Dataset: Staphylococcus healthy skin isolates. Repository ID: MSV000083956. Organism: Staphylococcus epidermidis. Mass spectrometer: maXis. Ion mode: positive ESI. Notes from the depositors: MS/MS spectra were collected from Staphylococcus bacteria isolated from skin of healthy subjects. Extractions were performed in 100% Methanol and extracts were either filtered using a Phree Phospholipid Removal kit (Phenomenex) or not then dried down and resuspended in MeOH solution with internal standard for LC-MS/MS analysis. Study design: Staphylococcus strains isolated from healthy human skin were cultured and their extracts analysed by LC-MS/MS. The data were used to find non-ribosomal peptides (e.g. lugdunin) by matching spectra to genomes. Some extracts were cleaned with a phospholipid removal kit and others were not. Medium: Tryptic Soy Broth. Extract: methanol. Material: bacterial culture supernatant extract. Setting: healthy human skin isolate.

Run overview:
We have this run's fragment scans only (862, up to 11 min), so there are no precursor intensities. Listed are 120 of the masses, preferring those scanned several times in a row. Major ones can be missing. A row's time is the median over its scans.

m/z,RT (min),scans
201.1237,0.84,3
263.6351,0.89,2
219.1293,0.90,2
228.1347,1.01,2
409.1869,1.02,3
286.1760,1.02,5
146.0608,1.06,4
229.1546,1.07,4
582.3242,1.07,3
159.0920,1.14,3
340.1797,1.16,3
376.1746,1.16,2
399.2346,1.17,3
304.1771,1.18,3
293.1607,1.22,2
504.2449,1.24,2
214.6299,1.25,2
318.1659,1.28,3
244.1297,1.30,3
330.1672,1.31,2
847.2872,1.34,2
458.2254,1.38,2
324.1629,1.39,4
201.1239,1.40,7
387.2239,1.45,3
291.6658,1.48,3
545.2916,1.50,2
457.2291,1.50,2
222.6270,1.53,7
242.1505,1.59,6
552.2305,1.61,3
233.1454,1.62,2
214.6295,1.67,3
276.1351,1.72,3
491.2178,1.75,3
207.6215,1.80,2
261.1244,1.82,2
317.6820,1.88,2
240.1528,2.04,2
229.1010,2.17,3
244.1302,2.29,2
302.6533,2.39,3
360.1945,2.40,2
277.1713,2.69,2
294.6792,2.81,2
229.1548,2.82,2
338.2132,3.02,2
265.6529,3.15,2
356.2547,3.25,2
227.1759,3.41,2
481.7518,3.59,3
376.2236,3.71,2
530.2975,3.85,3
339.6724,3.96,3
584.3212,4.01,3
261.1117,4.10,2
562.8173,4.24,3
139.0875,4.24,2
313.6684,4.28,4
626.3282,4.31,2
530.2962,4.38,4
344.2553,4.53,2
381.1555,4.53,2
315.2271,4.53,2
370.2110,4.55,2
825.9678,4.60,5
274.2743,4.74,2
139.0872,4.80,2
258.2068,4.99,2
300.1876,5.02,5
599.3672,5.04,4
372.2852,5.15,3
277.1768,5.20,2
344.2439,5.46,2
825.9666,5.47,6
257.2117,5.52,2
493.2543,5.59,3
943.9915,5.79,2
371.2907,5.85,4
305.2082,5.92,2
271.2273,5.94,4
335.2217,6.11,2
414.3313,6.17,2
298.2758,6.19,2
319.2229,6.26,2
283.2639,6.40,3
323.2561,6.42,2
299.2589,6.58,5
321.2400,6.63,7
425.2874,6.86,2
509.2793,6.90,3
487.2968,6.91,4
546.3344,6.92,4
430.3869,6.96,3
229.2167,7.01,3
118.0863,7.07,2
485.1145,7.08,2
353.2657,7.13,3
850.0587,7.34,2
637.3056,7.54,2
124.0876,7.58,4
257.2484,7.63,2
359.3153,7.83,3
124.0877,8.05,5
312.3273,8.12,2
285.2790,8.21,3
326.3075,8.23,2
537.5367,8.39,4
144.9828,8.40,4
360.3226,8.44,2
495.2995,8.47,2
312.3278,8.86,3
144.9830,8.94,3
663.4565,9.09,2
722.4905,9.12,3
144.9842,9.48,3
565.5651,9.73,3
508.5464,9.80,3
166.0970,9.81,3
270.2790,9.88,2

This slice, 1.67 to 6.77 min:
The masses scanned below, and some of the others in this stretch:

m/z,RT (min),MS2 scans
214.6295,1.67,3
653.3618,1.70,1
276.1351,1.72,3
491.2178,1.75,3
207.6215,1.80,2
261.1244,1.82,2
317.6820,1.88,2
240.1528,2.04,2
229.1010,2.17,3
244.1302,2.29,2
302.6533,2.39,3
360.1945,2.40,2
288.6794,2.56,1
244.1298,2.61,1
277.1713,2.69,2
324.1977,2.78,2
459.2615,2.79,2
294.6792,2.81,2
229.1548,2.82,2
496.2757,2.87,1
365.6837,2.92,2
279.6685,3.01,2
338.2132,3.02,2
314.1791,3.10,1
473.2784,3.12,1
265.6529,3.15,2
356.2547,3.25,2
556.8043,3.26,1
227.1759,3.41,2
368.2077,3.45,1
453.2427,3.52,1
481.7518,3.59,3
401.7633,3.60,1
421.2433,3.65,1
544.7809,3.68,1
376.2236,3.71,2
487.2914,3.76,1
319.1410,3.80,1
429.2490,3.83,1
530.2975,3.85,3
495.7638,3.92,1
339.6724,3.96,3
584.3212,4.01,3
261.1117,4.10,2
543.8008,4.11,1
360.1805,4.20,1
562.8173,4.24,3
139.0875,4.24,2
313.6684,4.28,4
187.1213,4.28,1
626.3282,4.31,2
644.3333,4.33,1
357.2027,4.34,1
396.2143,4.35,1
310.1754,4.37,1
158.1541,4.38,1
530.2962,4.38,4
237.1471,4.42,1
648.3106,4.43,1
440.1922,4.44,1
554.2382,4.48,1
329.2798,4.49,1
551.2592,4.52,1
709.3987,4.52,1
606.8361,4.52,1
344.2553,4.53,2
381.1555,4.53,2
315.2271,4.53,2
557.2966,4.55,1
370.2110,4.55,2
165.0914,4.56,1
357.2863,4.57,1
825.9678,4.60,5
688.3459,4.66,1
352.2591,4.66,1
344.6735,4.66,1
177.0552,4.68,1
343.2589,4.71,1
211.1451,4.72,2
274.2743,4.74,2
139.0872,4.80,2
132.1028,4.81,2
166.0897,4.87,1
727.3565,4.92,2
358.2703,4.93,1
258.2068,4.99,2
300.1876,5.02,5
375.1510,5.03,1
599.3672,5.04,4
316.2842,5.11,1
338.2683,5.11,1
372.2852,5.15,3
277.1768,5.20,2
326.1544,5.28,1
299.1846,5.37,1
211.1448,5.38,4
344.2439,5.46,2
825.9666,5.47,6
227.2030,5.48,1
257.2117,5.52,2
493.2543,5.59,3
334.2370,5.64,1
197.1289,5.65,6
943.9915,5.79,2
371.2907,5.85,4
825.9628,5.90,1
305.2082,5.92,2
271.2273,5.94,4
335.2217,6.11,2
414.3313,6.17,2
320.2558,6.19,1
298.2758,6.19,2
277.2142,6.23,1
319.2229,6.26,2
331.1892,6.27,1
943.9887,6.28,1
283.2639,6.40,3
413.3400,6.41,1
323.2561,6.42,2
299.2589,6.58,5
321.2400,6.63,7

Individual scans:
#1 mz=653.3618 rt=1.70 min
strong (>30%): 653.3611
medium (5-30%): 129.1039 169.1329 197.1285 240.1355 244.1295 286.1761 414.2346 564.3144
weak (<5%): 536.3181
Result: Likely formula C29H48N8O9 ([M+H]+, ion C29H49N8O9+). Estimated probability 0.92. Likely class: Polypeptides.
Peaks:
  653.3611 C29H49N8O9+ (precursor)
  564.3144 C26H42N7O7+ (loss of C3H7NO2)
  536.3181 C25H42N7O6+
  197.1285 C10H17N2O2+
  169.1329 C9H17N2O+
  129.1039 C6H13N2O+
Candidates for C29H48N8O9 [M+H]+, with the chance of each:
  CC(NC(=O)C(NC(=O)C1CCCN1C(=O)C(CCCCN)NC(=O)C(CCC(N)=O)NC(=O)C1CCC(=O)N1)C(C)C)C(=O)O (in silico), p=0.14
  not listed, p=0.86

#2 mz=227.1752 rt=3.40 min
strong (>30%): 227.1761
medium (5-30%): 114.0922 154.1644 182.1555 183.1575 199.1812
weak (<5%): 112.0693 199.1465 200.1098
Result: Likely formula C12H22N2O2 ([M+H]+, ion C12H23N2O2+). Estimated probability 0.94. Likely class: Carboxylic acids and derivatives.
Peaks:
  227.1761 C12H23N2O2+ (precursor)
  199.1812 C11H23N2O+ (loss of CO)
  182.1555 C11H20NO+ (loss of CH3NO)
  114.0922 C6H12NO+
Candidates for C12H22N2O2 [M+H]+, with the chance of each:
  Cyclo(L-leucyl-leucyl), CC(C)CC1NC(=O)C(CC(C)C)NC1=O, p=0.28
  Cyclo-(Leu-Ile), CCC(C)C1N=C(O)C(CC(C)C)N=C1O, p=0.14
  cyclo(L-isoleucyl-isoleucyl), CCC(C)C1NC(=O)C(C(C)CC)NC1=O, p=0.07
  not listed, p=0.51

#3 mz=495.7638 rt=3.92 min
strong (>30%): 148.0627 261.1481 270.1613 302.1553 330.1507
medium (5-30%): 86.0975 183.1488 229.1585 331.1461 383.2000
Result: By mass alone: 86.0975 C5H12N+. Commonly read as 86.0975 (leucine or isoleucine immonium), though other structures fit.

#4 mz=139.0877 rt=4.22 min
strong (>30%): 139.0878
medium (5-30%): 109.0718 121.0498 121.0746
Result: Ion formula C7H11N2O+; adduct and structure open. This scan alone may not settle the call.

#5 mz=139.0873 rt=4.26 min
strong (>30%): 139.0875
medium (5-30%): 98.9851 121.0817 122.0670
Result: Ion formula C7H11N2O+; adduct and structure open. This scan alone may not settle the call.

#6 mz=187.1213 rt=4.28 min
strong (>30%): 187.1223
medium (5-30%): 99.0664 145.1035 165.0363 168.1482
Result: Ion formula C10H16N2Na+; adduct and structure open. This ion alone may not settle the call.

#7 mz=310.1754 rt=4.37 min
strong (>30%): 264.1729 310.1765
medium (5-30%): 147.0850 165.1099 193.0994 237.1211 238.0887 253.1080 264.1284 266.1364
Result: Best ion formula, uncertain: C15H24N3O4+. This ion alone may not settle the call. Estimated probability 0.59.
Peaks:
  310.1765 C15H24N3O4+ (precursor)
  266.1364 C14H20NO4+ (loss of CH4N2)
  264.1729 C14H22N3O2+ (loss of CH2O2)
  237.1211 C12H17N2O3+ (loss of C3H7NO)

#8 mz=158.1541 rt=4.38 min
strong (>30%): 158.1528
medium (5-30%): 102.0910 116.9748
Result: Ion formula C9H20NO+; adduct and structure open. This scan alone may not settle the call.

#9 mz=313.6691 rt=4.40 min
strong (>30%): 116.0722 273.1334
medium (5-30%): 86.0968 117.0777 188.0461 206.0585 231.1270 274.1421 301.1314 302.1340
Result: By mass alone: 86.0968 C5H12N+.

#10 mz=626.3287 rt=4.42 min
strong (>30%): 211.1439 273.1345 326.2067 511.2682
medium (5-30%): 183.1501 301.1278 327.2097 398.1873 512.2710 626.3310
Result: Likely formula C31H43N7O7 ([M+H]+, ion C31H44N7O7+). Estimated probability 0.73.
Peaks:
  626.3310 C31H44N7O7+ (precursor)
  211.1439 C11H19N2O2+
  183.1501 C10H19N2O+

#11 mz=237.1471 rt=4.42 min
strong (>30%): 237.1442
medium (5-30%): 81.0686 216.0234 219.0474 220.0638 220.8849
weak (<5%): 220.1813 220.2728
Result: Best ion formula, uncertain: C12H22NaO3+. This ion alone may not settle the call.

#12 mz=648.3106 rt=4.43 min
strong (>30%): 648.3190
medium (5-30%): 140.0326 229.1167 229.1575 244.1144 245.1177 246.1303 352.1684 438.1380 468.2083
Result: Likely formula C31H43N7O7 ([M+Na]+, ion C31H43N7NaO7+). This ion alone may not settle the call. Estimated probability 0.80.

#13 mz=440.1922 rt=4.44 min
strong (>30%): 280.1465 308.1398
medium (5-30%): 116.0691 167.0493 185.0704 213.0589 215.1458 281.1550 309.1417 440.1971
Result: Likely formula C22H25N5O5 ([M+H]+, ion C22H26N5O5+). This scan alone may not settle the call. Estimated probability 0.74.
Peaks:
  440.1971 C22H26N5O5+ (precursor)
  308.1398 C18H18N3O2+
  281.1550 C19H21O2+
  280.1465 C17H18N3O+
  185.0704 C11H9N2O+
  167.0493 C12H7O+
Candidates for C22H25N5O5 [M+H]+, with the chance of each:
  CC(C)CC(NC(=O)c1cc2c(cn1)[nH]c1ccccc12)C(=O)NC(CC(N)=O)C(=O)O (in silico), p=0.13
  not listed, p=0.87

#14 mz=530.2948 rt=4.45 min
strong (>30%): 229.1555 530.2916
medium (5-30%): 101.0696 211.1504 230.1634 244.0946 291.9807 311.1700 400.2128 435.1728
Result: By mass alone: 101.0696 C4H9N2O+.

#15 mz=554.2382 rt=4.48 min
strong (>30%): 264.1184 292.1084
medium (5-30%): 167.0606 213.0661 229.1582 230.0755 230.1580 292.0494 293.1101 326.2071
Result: Formula candidates: C27H40NO9S+ 0.09.

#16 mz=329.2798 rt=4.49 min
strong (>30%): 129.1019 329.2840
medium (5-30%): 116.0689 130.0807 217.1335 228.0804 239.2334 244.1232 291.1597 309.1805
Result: By mass alone: 116.0689 C5H10NO2+.

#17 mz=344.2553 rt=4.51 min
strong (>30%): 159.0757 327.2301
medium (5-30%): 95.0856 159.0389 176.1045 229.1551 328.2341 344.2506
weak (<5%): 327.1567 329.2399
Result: Precursor loses NH3 to 327.2301. Formula candidates: C17H34N3O4+ 0.77. The first would be C17H33N3O4 as [M+H]+. Under C17H34N3O4+: fragment formulas: 327.2301 C17H31N2O4+, 229.1551 C11H21N2O3+, 159.0757 C6H11N2O3+, 159.0389 C5H7N2O4+, 95.0856 C7H11+. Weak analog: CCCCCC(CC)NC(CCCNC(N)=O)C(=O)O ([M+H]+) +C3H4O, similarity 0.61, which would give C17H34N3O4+.

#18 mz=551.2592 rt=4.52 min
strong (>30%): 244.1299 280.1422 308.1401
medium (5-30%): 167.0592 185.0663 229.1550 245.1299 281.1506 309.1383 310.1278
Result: Likely formula C28H34N6O6 ([M+H]+, ion C28H35N6O6+). This scan alone may not settle the call. Estimated probability 0.88.
Peaks:
  309.1383 C22H17N2+
  229.1550 C11H21N2O3+
  185.0663 C6H9N4O3+
  167.0592 C11H7N2+

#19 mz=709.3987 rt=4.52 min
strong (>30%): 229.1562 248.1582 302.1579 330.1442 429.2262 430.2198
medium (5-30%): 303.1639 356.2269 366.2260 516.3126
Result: Unassigned.

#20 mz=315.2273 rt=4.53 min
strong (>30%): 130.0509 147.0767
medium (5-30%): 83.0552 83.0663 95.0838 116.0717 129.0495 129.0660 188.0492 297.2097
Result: By mass alone: 116.0717 C5H10NO2+.

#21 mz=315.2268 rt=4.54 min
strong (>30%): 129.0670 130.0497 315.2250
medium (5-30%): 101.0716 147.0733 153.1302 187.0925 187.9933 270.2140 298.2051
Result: Ion formula C16H31N2O4+; adduct and structure open. This scan alone may not settle the call. Some main peaks are unassigned, so the spectrum may be mixed.

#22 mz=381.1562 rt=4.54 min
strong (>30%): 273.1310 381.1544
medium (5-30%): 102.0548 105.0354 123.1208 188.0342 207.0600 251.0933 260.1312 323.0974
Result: By mass alone: 102.0548 C4H8NO2+.

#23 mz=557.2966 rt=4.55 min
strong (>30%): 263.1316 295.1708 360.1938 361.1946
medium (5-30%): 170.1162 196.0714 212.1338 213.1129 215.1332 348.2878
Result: Likely formula C29H40N4O7 ([M+H]+, ion C29H41N4O7+). This scan alone may not settle the call. Estimated probability 0.72.
Peaks:
  295.1708 C20H23O2+
  196.0714 C8H10N3O3+
  170.1162 C9H16NO2+

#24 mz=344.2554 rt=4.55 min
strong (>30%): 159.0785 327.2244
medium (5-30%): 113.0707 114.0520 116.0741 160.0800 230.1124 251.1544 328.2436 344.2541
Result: Best ion formula, uncertain: C17H34N3O4+. Estimated probability 0.58.
Peaks:
  344.2541 C17H34N3O4+ (precursor)
  327.2244 C17H31N2O4+ (loss of NH3)
  230.1124 C9H16N3O4+
  113.0707 C5H9N2O+

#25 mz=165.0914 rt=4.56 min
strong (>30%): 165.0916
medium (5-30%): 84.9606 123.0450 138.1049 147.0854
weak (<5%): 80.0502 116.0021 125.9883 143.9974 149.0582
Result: Best ion formula, uncertain: C10H13O2+.

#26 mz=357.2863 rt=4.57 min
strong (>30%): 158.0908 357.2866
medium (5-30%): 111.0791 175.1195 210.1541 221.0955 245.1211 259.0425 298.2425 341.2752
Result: Best ion formula, uncertain: C18H37N4O3+. This scan alone may not settle the call.

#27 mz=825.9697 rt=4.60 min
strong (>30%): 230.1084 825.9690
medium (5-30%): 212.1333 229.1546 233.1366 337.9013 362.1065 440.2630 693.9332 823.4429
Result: Precursor loses C5H8O4 to 693.9332.

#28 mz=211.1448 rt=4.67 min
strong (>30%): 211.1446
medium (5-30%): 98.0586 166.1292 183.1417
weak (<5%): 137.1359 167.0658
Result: Best ion formula, uncertain: C11H19N2O2+. This scan alone may not settle the call.

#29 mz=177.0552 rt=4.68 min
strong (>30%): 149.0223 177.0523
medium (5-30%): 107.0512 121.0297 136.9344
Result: Tentatively Monoethyl phthalate, CCOC(=O)c1ccccc1C(=O)O (C10H10O4, [M+H-H2O]+). This scan alone may not settle the call. Estimated probability 0.55.
Peaks:
  177.0523 C10H9O3+ (precursor)
  149.0223 C8H5O3+ (loss of C2H4)
  121.0297 C7H5O2+ (loss of C3H4O)
Candidates for C10H10O4 [M+H-H2O]+, with the chance of each:
  Monoethyl phthalate, CCOC(=O)c1ccccc1C(=O)O, p=0.55
  not listed, p=0.45

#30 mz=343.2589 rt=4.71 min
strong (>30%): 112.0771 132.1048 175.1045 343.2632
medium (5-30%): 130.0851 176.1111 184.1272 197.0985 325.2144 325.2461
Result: Precursor loses H2O to 325.2461.

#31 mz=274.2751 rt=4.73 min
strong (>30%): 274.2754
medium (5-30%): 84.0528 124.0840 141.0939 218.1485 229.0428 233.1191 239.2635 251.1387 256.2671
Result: Best ion formula, uncertain: C16H36NO2+. This scan alone may not settle the call.

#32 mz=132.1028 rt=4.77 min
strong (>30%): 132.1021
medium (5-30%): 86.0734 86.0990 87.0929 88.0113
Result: Best ion formula, uncertain: C6H14NO2+.

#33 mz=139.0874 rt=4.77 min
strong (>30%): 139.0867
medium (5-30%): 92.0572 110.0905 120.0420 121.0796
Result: Ion formula C7H11N2O+; adduct and structure open. This scan alone may not settle the call.

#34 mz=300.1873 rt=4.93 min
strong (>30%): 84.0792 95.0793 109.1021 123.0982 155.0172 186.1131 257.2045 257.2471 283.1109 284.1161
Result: By mass alone: 109.1021 C8H13+, 84.0792 C5H10N+. Commonly read as 84.0792 (lysine or pipecolate immonium), though other structures fit.

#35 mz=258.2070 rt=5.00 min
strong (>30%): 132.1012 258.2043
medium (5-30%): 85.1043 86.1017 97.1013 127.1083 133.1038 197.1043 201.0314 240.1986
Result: Best ion formula, uncertain: C14H28NO3+. Estimated probability 0.70. Likely class: Carboxylic acids and derivatives.
Peaks:
  258.2043 C14H28NO3+ (precursor)
  132.1012 C6H14NO2+
  97.1013 C7H13+

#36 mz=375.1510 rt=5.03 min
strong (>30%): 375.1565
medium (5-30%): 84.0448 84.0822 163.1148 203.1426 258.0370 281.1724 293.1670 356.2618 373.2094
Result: By mass alone: 84.0822 C5H10N+, 84.0448 C4H6NO+. Commonly read as 84.0822 (lysine or pipecolate immonium), 84.0448 (glutamate or glutamine fragment), though other structures fit.

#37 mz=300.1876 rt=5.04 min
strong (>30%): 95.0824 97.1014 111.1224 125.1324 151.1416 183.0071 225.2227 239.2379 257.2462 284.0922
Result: By mass alone: 97.1014 C7H13+.

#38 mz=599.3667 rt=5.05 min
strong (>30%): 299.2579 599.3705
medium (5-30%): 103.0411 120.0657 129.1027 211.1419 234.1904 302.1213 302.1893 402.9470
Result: Formula candidates: C34H51N2O7+ 0.42.

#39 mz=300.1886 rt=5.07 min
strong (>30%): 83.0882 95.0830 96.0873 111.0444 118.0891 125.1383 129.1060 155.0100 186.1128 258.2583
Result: No annotation.

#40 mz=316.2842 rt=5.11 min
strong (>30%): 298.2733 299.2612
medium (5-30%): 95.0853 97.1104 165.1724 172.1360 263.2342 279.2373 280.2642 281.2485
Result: Ion formula C18H38NO3+; adduct and structure open. Estimated probability 0.99.
Peaks:
  299.2612 C18H35O3+ (loss of NH3)
  298.2733 C18H36NO2+ (loss of H2O)
  281.2485 C18H33O2+ (loss of H2O + NH3)
  280.2642 C18H34NO+ (loss of 2 H2O)
  263.2342 C18H31O+ (loss of 2 H2O + NH3)
  95.0853 C7H11+

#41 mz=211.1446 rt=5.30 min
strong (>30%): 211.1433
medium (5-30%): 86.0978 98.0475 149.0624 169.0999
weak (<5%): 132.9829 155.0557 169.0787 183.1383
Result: Best ion formula, uncertain: C11H19N2O2+. This scan alone may not settle the call.

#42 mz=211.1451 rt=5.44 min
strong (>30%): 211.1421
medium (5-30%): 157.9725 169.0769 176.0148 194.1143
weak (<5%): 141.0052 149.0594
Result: Best ion formula, uncertain: C11H19N2O2+. This scan alone may not settle the call.

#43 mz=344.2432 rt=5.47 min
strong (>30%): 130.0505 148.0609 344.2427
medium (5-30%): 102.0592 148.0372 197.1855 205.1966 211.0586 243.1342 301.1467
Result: Likely formula C18H33NO5 ([M+H]+, ion C18H34NO5+). Estimated probability 0.83. Likely class: Carboxylic acids and derivatives.
Peaks:
  344.2427 C18H34NO5+ (precursor)
  205.1966 C15H25+
  148.0609 C5H10NO4+
  130.0505 C5H8NO3+

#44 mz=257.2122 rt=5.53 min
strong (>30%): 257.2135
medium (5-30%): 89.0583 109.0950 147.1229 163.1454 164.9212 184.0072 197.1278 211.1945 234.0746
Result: Best ion formula, uncertain: C15H29O3+. This scan alone may not settle the call.

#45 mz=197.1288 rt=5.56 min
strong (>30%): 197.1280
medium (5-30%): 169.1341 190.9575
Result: Best ion formula, uncertain: C10H17N2O2+. This scan alone may not settle the call. Estimated probability 0.82.
Peaks:
  197.1280 C10H17N2O2+ (precursor)
  169.1341 C9H17N2O+ (loss of CO)

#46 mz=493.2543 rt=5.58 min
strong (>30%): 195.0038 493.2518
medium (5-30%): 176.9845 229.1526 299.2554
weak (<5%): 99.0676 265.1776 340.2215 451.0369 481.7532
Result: A weak lead: LPG 15:0, C21H43O9P, [M+Na]+. This ion alone may not settle the call. Estimated probability 0.69.
Peaks:
  493.2518 C21H43NaO9P+ (precursor)
  299.2554 C18H35O3+

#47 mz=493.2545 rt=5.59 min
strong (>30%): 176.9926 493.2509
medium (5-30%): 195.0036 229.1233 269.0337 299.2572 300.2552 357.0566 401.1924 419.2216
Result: A weak lead: LPG 15:0, C21H43O9P, [M+Na]+. This ion alone may not settle the call. Estimated probability 0.68.
Peaks:
  493.2509 C21H43NaO9P+ (precursor)
  401.1924 C16H34O9P+ (loss of C5H9Na)
  299.2572 C18H35O3+
  229.1233 C15H17O2+

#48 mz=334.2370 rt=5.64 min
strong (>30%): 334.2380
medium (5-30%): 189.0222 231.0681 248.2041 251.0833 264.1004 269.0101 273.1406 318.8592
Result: Best ion formula, uncertain: C18H33NNaO3+. This ion alone may not settle the call.

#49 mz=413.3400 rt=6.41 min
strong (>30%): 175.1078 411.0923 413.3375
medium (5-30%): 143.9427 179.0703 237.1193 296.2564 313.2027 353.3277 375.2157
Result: Ion formula C23H45N2O4+; adduct and structure open. This scan alone may not settle the call.

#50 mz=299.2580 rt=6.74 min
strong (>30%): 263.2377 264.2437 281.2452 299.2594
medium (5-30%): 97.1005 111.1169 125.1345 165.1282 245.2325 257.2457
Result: Ion formula C18H35O3+; adduct and structure open. Estimated probability 0.98.
Peaks:
  299.2594 C18H35O3+ (precursor)
  281.2452 C18H33O2+ (loss of H2O)
  263.2377 C18H31O+ (loss of 2 H2O)
  257.2457 C16H33O2+ (loss of C2H2O)
  111.1169 C8H15+
  97.1005 C7H13+
Candidates, with the chance of each:
  FA 18:1+1O, CCCCCCCCC1OC1CCCCCCCC(=O)O as [M+H]+, p=0.25
  9,10-Dihydroxystearic acid, CCCCCCCCC(O)C(O)CCCCCCCC(=O)O as [M+H-H2O]+, p=0.03
  not listed, p=0.72

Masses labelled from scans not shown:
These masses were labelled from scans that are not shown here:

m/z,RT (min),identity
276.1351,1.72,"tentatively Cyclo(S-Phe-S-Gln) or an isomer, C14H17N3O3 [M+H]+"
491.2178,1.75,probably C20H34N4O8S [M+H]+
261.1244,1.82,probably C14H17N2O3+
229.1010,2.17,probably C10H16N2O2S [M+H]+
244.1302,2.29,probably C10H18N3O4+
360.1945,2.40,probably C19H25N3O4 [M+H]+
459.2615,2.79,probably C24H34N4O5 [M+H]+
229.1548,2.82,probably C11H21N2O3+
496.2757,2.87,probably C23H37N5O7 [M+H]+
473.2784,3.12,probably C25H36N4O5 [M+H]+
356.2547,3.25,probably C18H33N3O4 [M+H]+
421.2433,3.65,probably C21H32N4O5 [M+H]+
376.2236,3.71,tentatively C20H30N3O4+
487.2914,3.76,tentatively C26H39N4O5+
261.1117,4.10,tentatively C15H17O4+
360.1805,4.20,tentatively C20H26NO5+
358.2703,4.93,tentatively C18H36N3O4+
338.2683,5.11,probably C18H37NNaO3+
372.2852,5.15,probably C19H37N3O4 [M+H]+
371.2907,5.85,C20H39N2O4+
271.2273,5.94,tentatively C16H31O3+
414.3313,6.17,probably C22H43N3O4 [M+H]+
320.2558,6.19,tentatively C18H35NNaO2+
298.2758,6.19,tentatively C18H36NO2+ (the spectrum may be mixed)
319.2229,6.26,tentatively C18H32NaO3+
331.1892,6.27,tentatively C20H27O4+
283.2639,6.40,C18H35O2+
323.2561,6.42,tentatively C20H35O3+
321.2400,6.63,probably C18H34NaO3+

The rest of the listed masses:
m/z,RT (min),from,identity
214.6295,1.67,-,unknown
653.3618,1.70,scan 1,probably C29H48N8O9 [M+H]+
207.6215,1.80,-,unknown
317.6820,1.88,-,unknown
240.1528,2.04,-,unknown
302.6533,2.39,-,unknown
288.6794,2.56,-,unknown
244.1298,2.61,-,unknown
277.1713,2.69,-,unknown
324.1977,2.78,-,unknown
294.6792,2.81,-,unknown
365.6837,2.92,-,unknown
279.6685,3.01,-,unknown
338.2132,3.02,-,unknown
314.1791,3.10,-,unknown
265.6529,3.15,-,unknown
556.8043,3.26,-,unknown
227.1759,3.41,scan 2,probably C12H22N2O2 [M+H]+
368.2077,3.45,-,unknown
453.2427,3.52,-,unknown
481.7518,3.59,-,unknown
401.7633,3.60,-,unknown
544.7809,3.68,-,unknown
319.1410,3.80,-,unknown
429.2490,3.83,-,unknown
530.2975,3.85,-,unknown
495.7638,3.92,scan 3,unknown
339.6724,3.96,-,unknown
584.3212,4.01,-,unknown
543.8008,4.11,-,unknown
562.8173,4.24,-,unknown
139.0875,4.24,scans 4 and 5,probably C7H11N2O+
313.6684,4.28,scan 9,unknown
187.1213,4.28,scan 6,probably C10H16N2Na+
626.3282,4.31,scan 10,probably C31H43N7O7 [M+H]+
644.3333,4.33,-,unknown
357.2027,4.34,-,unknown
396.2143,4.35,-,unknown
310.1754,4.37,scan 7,tentatively C15H24N3O4+
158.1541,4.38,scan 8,probably C9H20NO+
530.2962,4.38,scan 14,unknown
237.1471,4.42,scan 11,tentatively C12H22NaO3+
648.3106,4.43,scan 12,probably C31H43N7O7 [M+Na]+
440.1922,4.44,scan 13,probably C22H25N5O5 [M+H]+
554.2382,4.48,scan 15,unknown
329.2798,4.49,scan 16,unknown
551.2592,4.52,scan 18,probably C28H34N6O6 [M+H]+
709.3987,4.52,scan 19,unknown
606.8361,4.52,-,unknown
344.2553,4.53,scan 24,tentatively C17H34N3O4+
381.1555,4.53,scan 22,unknown
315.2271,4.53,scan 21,probably C16H31N2O4+ (the spectrum may be mixed)
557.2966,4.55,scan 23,probably C29H40N4O7 [M+H]+
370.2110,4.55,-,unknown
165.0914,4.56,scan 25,tentatively C10H13O2+
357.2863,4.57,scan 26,tentatively C18H37N4O3+
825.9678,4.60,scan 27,unknown
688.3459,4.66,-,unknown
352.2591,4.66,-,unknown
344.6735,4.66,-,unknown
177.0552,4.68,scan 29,"tentatively Monoethyl phthalate, C10H10O4 [M+H-H2O]+, usually a lab contaminant"
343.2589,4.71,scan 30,unknown
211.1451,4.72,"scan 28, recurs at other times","tentatively C11H19N2O2+ (perhaps background, or a peak's tail)"
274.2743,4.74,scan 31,tentatively C16H36NO2+
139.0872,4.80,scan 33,probably C7H11N2O+
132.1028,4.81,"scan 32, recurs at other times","tentatively C6H14NO2+ (perhaps background, or a peak's tail)"
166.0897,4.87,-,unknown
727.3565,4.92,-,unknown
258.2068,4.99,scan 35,tentatively C14H28NO3+
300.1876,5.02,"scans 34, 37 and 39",unknown
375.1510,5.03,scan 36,unknown
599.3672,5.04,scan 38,unknown
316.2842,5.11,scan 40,C18H38NO3+
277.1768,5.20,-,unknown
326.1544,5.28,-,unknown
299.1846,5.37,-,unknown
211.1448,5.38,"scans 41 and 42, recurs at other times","tentatively C11H19N2O2+ (perhaps background, or a peak's tail)"
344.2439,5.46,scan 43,probably C18H33NO5 [M+H]+
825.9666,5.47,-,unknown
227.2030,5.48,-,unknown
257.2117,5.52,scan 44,tentatively C15H29O3+
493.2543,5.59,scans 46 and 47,"tentatively LPG 15:0, C21H43O9P [M+Na]+"
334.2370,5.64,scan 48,tentatively C18H33NNaO3+
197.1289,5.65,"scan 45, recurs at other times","tentatively C10H17N2O2+ (perhaps background, or a peak's tail)"
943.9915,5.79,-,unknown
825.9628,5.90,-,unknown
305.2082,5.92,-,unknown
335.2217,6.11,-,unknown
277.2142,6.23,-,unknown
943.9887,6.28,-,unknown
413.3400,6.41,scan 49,probably C23H45N2O4+
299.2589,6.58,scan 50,C18H35O3+